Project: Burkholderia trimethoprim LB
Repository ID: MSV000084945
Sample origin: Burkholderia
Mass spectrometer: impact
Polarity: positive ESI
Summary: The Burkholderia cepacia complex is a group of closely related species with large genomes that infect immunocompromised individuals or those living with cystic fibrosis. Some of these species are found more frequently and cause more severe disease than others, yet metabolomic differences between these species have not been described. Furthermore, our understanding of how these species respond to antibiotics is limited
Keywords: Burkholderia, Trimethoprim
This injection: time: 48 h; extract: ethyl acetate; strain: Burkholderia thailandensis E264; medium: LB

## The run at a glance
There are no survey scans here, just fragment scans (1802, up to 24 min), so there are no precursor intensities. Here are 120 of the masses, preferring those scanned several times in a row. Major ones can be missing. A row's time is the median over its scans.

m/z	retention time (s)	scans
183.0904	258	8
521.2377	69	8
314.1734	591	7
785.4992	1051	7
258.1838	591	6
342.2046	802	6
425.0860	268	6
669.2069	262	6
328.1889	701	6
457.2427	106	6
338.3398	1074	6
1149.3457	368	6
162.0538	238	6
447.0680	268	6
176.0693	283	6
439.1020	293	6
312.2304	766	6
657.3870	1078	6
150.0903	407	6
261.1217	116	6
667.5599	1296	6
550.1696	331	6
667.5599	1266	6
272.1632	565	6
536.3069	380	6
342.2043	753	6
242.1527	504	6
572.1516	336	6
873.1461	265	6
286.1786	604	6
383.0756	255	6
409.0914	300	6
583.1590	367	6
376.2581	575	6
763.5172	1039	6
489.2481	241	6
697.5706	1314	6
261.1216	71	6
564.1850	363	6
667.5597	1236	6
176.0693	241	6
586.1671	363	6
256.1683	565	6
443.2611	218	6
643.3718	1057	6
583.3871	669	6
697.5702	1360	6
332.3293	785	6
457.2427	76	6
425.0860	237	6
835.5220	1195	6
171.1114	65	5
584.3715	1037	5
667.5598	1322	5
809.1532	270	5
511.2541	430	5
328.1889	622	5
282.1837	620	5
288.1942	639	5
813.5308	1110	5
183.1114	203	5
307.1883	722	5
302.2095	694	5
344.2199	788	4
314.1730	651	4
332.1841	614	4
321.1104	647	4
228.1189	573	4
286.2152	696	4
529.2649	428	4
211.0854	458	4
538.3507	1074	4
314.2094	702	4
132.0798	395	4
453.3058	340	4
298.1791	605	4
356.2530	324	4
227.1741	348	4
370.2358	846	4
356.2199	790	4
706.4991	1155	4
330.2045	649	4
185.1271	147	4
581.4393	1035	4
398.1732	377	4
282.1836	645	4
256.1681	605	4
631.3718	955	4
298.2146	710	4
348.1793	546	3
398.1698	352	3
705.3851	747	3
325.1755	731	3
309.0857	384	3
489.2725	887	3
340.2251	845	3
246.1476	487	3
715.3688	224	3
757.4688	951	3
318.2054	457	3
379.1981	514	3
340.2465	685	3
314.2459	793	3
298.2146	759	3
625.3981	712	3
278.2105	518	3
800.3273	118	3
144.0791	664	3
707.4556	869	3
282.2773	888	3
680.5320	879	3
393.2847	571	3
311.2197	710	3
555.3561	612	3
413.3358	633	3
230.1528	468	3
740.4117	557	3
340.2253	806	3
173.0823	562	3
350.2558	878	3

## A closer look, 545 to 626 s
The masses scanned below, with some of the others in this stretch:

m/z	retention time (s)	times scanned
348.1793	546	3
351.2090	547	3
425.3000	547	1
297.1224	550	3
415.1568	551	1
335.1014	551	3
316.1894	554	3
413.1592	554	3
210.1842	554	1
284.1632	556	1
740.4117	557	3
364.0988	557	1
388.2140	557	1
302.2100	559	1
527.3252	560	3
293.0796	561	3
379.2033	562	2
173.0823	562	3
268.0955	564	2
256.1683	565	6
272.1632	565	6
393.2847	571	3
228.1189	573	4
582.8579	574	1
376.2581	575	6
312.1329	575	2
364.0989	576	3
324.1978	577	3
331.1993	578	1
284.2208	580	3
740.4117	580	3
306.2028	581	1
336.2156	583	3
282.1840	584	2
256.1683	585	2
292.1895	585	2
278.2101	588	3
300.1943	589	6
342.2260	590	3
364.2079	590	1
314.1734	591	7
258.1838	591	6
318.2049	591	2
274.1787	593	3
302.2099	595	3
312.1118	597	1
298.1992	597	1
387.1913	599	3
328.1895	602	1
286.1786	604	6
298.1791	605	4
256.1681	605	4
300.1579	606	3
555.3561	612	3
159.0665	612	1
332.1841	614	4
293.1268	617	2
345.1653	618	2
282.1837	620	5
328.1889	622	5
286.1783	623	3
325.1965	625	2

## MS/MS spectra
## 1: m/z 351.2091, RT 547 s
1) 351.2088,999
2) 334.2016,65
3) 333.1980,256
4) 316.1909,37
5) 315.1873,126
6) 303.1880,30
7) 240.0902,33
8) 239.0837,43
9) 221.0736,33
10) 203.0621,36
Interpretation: Mass differences fit H2O to 333.1980, 2 H2O to 315.1873. No formula scored well. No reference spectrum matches.

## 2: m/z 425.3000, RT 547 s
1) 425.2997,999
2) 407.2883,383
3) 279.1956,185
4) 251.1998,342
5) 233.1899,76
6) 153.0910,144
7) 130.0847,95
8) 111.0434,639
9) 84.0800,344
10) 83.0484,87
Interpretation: Tentative composition C23H41N2O5+. Estimated probability 0.66.

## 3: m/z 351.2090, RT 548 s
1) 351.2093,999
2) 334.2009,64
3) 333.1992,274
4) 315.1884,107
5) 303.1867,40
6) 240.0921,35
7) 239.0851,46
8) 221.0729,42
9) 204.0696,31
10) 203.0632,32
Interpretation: Mass differences fit H2O to 333.1992, 2 H2O to 315.1884. Candidate ion formulas, none certain: C19H31N2O2S+ 0.35. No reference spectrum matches.

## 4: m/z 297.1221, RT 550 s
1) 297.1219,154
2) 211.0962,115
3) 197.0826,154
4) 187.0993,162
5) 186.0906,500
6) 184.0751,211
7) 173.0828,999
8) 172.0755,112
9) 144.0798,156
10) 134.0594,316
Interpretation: Low-mass fragments fit 144.0798 C10H10N+. Candidate ion formulas, none certain: C17H17N2O3+ 0.70. The first would be C17H16N2O3 as [M+H]+. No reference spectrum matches.

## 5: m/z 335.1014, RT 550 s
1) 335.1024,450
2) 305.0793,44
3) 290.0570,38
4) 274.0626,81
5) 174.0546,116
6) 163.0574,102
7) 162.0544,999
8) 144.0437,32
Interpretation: Assigned product ions: 174.0546 C10H8NO2+, 162.0544 C9H8NO2+. C19H15N2O4+; most likely C19H14N2O4 as [M+H]+. No structure assigned. Estimated probability 0.98.
Structure candidates for C19H14N2O4 [M+H]+, most likely first:
  O=c1[nH]c2ccccc2c(O)c1Cc1c(O)c2ccccc2[nH]c1=O: 37%
  not listed: 63%

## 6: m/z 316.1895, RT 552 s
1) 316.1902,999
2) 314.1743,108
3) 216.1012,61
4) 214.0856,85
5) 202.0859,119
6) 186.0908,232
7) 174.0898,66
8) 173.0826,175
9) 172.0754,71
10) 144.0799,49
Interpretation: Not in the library, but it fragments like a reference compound (CCCCCCCCCc1c(C)c(O)c2ccccc2[n+]1[O-]) offset by +13.9793 = +O -H2. Likely C19H25NO3, observed as [M+H]+. Suggests CH2 oxidized to a carbonyl. Treat the relationship as a lead only.

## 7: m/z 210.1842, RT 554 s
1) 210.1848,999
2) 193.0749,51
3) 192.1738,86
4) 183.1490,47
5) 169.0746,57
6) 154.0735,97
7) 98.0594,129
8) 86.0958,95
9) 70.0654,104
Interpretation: Assigned product ions: 192.1738 C13H22N+, 98.0594 C5H8NO+, 86.0958 C5H12N+, 70.0654 C4H8N+. Ion formula C13H24NO+; adduct and structure open. Estimated probability 0.95.

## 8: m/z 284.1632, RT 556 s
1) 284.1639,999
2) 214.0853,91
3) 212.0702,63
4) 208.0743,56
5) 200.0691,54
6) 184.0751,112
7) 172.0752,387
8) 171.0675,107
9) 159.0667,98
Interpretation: C18H22NO2+; most likely C18H21NO2 as [M+H]+. No structure assigned. Estimated probability 0.96. Class: Quinolines and derivatives.

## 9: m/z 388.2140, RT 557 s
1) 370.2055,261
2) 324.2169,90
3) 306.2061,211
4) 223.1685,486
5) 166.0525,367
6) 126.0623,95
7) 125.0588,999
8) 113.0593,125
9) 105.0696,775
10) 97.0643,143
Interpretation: Low-mass fragments fit 125.0588 C7H9O2+, 113.0593 C6H9O2+, 105.0696 C8H9+, 97.0643 C6H9O+. No formula scored well. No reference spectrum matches.

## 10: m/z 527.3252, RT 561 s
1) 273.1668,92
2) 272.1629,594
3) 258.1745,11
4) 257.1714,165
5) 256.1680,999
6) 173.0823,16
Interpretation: Candidate ion formulas, none certain: C22H47N4O10+ 0.13. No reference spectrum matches.

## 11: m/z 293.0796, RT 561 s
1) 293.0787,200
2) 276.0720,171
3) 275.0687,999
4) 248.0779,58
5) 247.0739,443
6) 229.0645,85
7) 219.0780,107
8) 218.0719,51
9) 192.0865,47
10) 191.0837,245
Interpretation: Peaks explained: 275.0687 C18H11O3+, 247.0739 C17H11O2+, 229.0645 C17H9O+, 191.0837 C15H11+. C18H13O4+; most likely C18H12O4 as [M+H]+. No structure assigned. Estimated probability 0.99.
Structure candidates for C18H12O4 [M+H]+, most likely first:
  Polyporic acid, O=C1C(O)=C(c2ccccc2)C(=O)C(O)=C1c1ccccc1: 24%
  triphenylene-1,2,3,4-tetrol, Oc1c(O)c(O)c2c3ccccc3c3ccccc3c2c1O: 6%
  O=C1OC(O)c2cccc3ccc(-c4ccc(O)cc4)c1c23: 4%
  not listed: 66%

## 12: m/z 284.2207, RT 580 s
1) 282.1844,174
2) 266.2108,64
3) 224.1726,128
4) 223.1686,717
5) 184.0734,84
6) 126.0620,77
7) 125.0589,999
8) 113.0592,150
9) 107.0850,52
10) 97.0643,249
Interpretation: Fragment formulas: 266.2108 C16H28NO2+, 223.1686 C14H23O2+, 125.0589 C7H9O2+, 113.0592 C6H9O2+, 107.0850 C8H11+, 97.0643 C6H9O+. Tentative composition C16H30NO3+. Estimated probability 0.50.

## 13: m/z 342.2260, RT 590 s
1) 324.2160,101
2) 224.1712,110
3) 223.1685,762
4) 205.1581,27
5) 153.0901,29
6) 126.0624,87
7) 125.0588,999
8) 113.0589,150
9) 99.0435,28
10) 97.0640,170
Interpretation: Ion formula C18H32NO5+; adduct and structure open. Estimated probability 0.95.

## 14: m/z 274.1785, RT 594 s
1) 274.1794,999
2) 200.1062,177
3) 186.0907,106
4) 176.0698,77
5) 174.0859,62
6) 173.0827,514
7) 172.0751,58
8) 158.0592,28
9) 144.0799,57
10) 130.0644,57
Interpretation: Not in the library, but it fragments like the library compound (CCCCCCCCCc1c(C)c(O)c2ccccc2[n+]1[O-]) offset by -28.0313 = -C2H4. So [M+H]+ of C17H23NO2. The formula is firmer than the structure.

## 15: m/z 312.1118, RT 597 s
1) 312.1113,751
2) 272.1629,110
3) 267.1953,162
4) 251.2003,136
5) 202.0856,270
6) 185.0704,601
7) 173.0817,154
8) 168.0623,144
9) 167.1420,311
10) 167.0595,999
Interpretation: Tentative composition C20H14N3O+. Estimated probability 0.71.
Structure candidates for C20H13N3O [M+H]+, most likely first:
  (1H-Indol-3-yl)(9H-pyrido[3,4-b]indol-1-yl)methanone, O=C(c1c[nH]c2ccccc12)c1nccc2c1[nH]c1ccccc12: 7%
  Marinoquinoline F, O=C(c1c[nH]c2ccccc12)c1nc2ccccc2c2cc[nH]c12: 7%
  not listed: 86%

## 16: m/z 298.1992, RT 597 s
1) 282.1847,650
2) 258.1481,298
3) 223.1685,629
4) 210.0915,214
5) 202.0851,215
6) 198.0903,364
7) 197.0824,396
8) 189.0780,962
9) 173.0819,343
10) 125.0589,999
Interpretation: Mass differences fit C2H5NO2 to 223.1685. Ion formula C16H28NO4+; adduct and structure open.

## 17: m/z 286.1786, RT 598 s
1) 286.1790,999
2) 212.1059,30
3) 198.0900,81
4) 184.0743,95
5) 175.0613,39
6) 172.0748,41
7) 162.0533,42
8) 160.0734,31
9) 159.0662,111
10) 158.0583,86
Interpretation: [M+H]+ of C18H23NO2; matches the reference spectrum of CCCCCC=CCc1c(C)c(O)c2ccccc2[n+]1[O-].

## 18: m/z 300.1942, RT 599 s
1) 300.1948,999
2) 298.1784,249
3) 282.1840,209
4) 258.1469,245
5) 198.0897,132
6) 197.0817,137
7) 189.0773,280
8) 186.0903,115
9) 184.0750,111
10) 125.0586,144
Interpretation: Level 4: C19H25NO2 | [M+H]+.

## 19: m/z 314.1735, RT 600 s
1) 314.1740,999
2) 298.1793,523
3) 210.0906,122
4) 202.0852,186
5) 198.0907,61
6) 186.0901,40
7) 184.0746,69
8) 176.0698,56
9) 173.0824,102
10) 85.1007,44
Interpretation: The ion is best explained as C19H24NO3+.

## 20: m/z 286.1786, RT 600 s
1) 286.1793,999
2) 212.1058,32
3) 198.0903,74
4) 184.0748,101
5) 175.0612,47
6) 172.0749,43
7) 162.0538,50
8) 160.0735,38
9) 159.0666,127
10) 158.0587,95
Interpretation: C18H23NO2, [M+H]+, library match (level 2). SMILES CCCCCC=CCc1c(C)c(O)c2ccccc2[n+]1[O-]

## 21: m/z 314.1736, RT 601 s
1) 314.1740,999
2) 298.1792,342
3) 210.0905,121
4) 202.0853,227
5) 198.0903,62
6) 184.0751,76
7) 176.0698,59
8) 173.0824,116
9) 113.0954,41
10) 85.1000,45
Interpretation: Tentative composition C19H24NO3+. This spectrum alone may not be enough to confirm it. Estimated probability 0.65.

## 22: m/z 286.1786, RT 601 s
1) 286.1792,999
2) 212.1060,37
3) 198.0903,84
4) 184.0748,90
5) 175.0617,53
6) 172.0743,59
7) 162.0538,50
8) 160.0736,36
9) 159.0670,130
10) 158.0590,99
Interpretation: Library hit: CCCCCC=CCc1c(C)c(O)c2ccccc2[n+]1[O-]; C18H23NO2; [M+H]+.

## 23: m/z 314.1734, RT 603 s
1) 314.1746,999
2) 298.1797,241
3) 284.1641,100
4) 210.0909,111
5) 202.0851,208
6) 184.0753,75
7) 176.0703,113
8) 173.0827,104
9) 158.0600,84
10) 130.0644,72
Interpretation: The ion is best explained as C19H24NO3+.

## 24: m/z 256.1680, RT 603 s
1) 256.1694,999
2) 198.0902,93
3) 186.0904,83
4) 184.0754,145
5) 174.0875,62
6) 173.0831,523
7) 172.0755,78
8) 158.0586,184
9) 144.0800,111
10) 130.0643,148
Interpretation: Assigned ions: 184.0754 C12H10NO+, 158.0586 C10H8NO+, 130.0643 C9H8N+. Ion formula C17H22NO+; adduct and structure open. Estimated probability 1.00. Class: Quinolines and derivatives. Possibly formed in the source.

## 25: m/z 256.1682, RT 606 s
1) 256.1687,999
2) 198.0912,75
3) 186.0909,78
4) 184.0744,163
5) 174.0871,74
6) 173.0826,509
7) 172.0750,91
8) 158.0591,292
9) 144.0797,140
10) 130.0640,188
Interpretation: Formula C17H21NO, ion [M+H]+. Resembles 2-(2-Heptenyl)-3-methyl-4-quinolinol (CCCCC=CCc1[nH]c2ccccc2c(=O)c1C) but not peak for peak; possibly an isomer. Compound class: Organoheterocyclic compounds > Quinolines and derivatives.

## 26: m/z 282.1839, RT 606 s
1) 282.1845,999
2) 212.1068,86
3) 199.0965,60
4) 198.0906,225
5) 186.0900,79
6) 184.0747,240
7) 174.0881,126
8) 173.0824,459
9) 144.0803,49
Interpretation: Formula C19H23NO ([M+H]+), rings plus double bonds: 9. No structure assigned.

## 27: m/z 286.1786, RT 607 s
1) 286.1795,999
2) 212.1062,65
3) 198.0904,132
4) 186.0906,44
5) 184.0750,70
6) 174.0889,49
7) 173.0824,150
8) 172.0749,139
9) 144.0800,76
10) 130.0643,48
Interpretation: Fragment formulas: 198.0904 C13H12NO+, 184.0750 C12H10NO+, 172.0749 C11H10NO+, 144.0800 C10H10N+. Level 4: C18H24NO2+.

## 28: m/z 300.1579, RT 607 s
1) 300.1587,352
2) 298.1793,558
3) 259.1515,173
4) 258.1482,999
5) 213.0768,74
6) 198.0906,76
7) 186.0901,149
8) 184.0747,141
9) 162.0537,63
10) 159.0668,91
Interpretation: Mass differences fit C2H2O to 258.1482. C18H22NO3+; most likely C18H21NO3 as [M+H]+. No structure assigned. Estimated probability 0.75.

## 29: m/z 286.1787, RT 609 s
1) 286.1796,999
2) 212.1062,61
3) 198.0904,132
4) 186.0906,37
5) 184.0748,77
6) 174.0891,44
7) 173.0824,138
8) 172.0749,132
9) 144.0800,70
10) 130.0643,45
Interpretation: C18H23NO2, [M+H]+: CCCCCC=CCc1c(C)c(O)c2ccccc2[n+]1[O-] or an isomer (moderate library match).

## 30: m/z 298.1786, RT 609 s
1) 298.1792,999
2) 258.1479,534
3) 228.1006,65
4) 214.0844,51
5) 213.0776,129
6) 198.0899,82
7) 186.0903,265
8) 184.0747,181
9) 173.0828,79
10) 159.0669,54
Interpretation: C19H24NO2+ fits the precursor's mass; [M+H]+ of C19H23NO2. Structure not assigned.

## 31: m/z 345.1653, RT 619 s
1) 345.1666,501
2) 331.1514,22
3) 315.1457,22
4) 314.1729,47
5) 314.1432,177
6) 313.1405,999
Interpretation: Mass differences fit CH4O to 313.1405. Tentative composition C18H26NaO5+. Estimated probability 0.69.

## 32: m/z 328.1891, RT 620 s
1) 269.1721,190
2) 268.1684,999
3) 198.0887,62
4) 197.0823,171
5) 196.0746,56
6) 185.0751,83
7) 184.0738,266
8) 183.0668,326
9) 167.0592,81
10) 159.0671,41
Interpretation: Fragments: 268.1684 C18H22NO+, 196.0746 C13H10NO+. Ion formula C20H26NO3+; adduct and structure open. Estimated probability 0.99. Class: Quinolines and derivatives.

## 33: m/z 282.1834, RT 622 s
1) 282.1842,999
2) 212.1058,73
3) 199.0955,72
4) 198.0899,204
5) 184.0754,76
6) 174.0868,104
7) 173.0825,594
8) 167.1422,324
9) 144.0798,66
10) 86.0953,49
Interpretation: C19H24NO+; most likely C19H23NO as [M+H]+. No structure assigned. Estimated probability 0.82. Class: Quinolines and derivatives.
Structure candidates for C19H23NO [M+H]+, most likely first:
  CCCC=CCC=CCc1[nH]c2ccccc2c(=O)c1C (in silico): 11%
  not listed: 89%

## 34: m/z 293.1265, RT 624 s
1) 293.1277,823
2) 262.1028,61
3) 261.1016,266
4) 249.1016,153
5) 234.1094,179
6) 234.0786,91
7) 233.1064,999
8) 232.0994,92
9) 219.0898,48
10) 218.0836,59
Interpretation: Mass differences fit CH4O to 261.1016, C2H4O2 to 233.1064. Assigned product ions: 261.1016 C17H13N2O+, 249.1016 C16H13N2O+, 233.1064 C16H13N2+. C18H17N2O2+; most likely C18H16N2O2 as [M+H]+. No structure assigned. Estimated probability 0.87.
Structure candidates for C18H16N2O2 [M+H]+, most likely first:
  COC(=O)c1[nH]c2cc3c([nH]c4ccccc43)c(C)c2c1C: 37%
  methyl 2-[3-(1-pyridin-3-ylethenyl)-1H-indol-2-yl]acetate, C=C(c1cccnc1)c1c(CC(=O)OC)[nH]c2ccccc12: 11%
  not listed: 52%

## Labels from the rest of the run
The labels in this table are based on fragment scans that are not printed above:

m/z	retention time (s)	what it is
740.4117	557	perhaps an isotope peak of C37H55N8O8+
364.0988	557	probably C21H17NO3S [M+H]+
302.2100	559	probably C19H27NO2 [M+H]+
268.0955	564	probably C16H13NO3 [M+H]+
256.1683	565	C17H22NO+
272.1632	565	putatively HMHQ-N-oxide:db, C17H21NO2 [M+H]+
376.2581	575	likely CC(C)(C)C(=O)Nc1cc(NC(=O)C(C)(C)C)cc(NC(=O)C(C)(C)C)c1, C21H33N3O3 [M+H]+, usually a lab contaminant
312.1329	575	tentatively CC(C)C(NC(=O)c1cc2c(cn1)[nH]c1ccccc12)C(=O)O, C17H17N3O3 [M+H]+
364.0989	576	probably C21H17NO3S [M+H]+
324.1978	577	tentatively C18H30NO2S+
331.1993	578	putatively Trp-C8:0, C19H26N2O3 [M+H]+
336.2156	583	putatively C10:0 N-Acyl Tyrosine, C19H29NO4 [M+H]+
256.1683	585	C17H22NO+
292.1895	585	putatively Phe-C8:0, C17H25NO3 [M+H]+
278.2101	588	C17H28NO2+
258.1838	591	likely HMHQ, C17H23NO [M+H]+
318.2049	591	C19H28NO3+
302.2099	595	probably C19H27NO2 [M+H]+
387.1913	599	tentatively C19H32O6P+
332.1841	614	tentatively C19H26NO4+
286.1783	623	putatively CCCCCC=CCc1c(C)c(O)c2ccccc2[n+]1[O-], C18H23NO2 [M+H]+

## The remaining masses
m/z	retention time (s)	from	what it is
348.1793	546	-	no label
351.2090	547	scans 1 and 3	no label
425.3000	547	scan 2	tentatively C23H41N2O5+
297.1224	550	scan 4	no label
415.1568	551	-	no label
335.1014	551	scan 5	probably C19H14N2O4 [M+H]+
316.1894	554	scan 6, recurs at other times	probably C19H25NO3 [M+H]+ (perhaps background, or a peak's tail)
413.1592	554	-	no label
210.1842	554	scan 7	C13H24NO+
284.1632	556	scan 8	probably C18H21NO2 [M+H]+
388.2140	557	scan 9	no label
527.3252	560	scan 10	no label
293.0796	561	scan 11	probably C18H12O4 [M+H]+
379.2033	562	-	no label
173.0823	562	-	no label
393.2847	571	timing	probably [M+NH4]+ of the molecule that gives 376.2581 (C21H33N3O3), usually a lab contaminant
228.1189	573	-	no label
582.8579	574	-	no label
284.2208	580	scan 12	tentatively C16H30NO3+
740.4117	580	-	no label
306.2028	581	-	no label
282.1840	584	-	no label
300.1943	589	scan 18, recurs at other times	probably C19H25NO2 [M+H]+ (perhaps background, or a peak's tail)
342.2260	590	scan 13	C18H32NO5+
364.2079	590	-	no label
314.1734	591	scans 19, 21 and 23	C19H24NO3+
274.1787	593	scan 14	probably C17H23NO2 [M+H]+
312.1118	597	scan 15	tentatively C20H14N3O+
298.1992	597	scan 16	probably C16H28NO4+
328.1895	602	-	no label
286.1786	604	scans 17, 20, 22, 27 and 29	putatively CCCCCC=CCc1c(C)c(O)c2ccccc2[n+]1[O-], C18H23NO2 [M+H]+
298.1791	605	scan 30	probably C19H23NO2 [M+H]+
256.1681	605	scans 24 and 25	tentatively 2-(2-Heptenyl)-3-methyl-4-quinolinol or an isomer, C17H21NO [M+H]+
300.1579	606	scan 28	probably C18H21NO3 [M+H]+
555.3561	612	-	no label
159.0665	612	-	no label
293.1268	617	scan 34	probably C18H16N2O2 [M+H]+
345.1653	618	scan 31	tentatively C18H26NaO5+
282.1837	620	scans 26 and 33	probably C19H23NO [M+H]+
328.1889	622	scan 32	C20H26NO3+
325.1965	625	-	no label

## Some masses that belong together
- At 575 s, 2 masses probably come from one molecule, likely CC(C)(C)C(=O)Nc1cc(NC(=O)C(C)(C)C)cc(NC(=O)C(C)(C)C)c1 (C21H33N3O3), usually a lab contaminant: 376.2581 [M+H]+ and 393.2847 [M+NH4]+.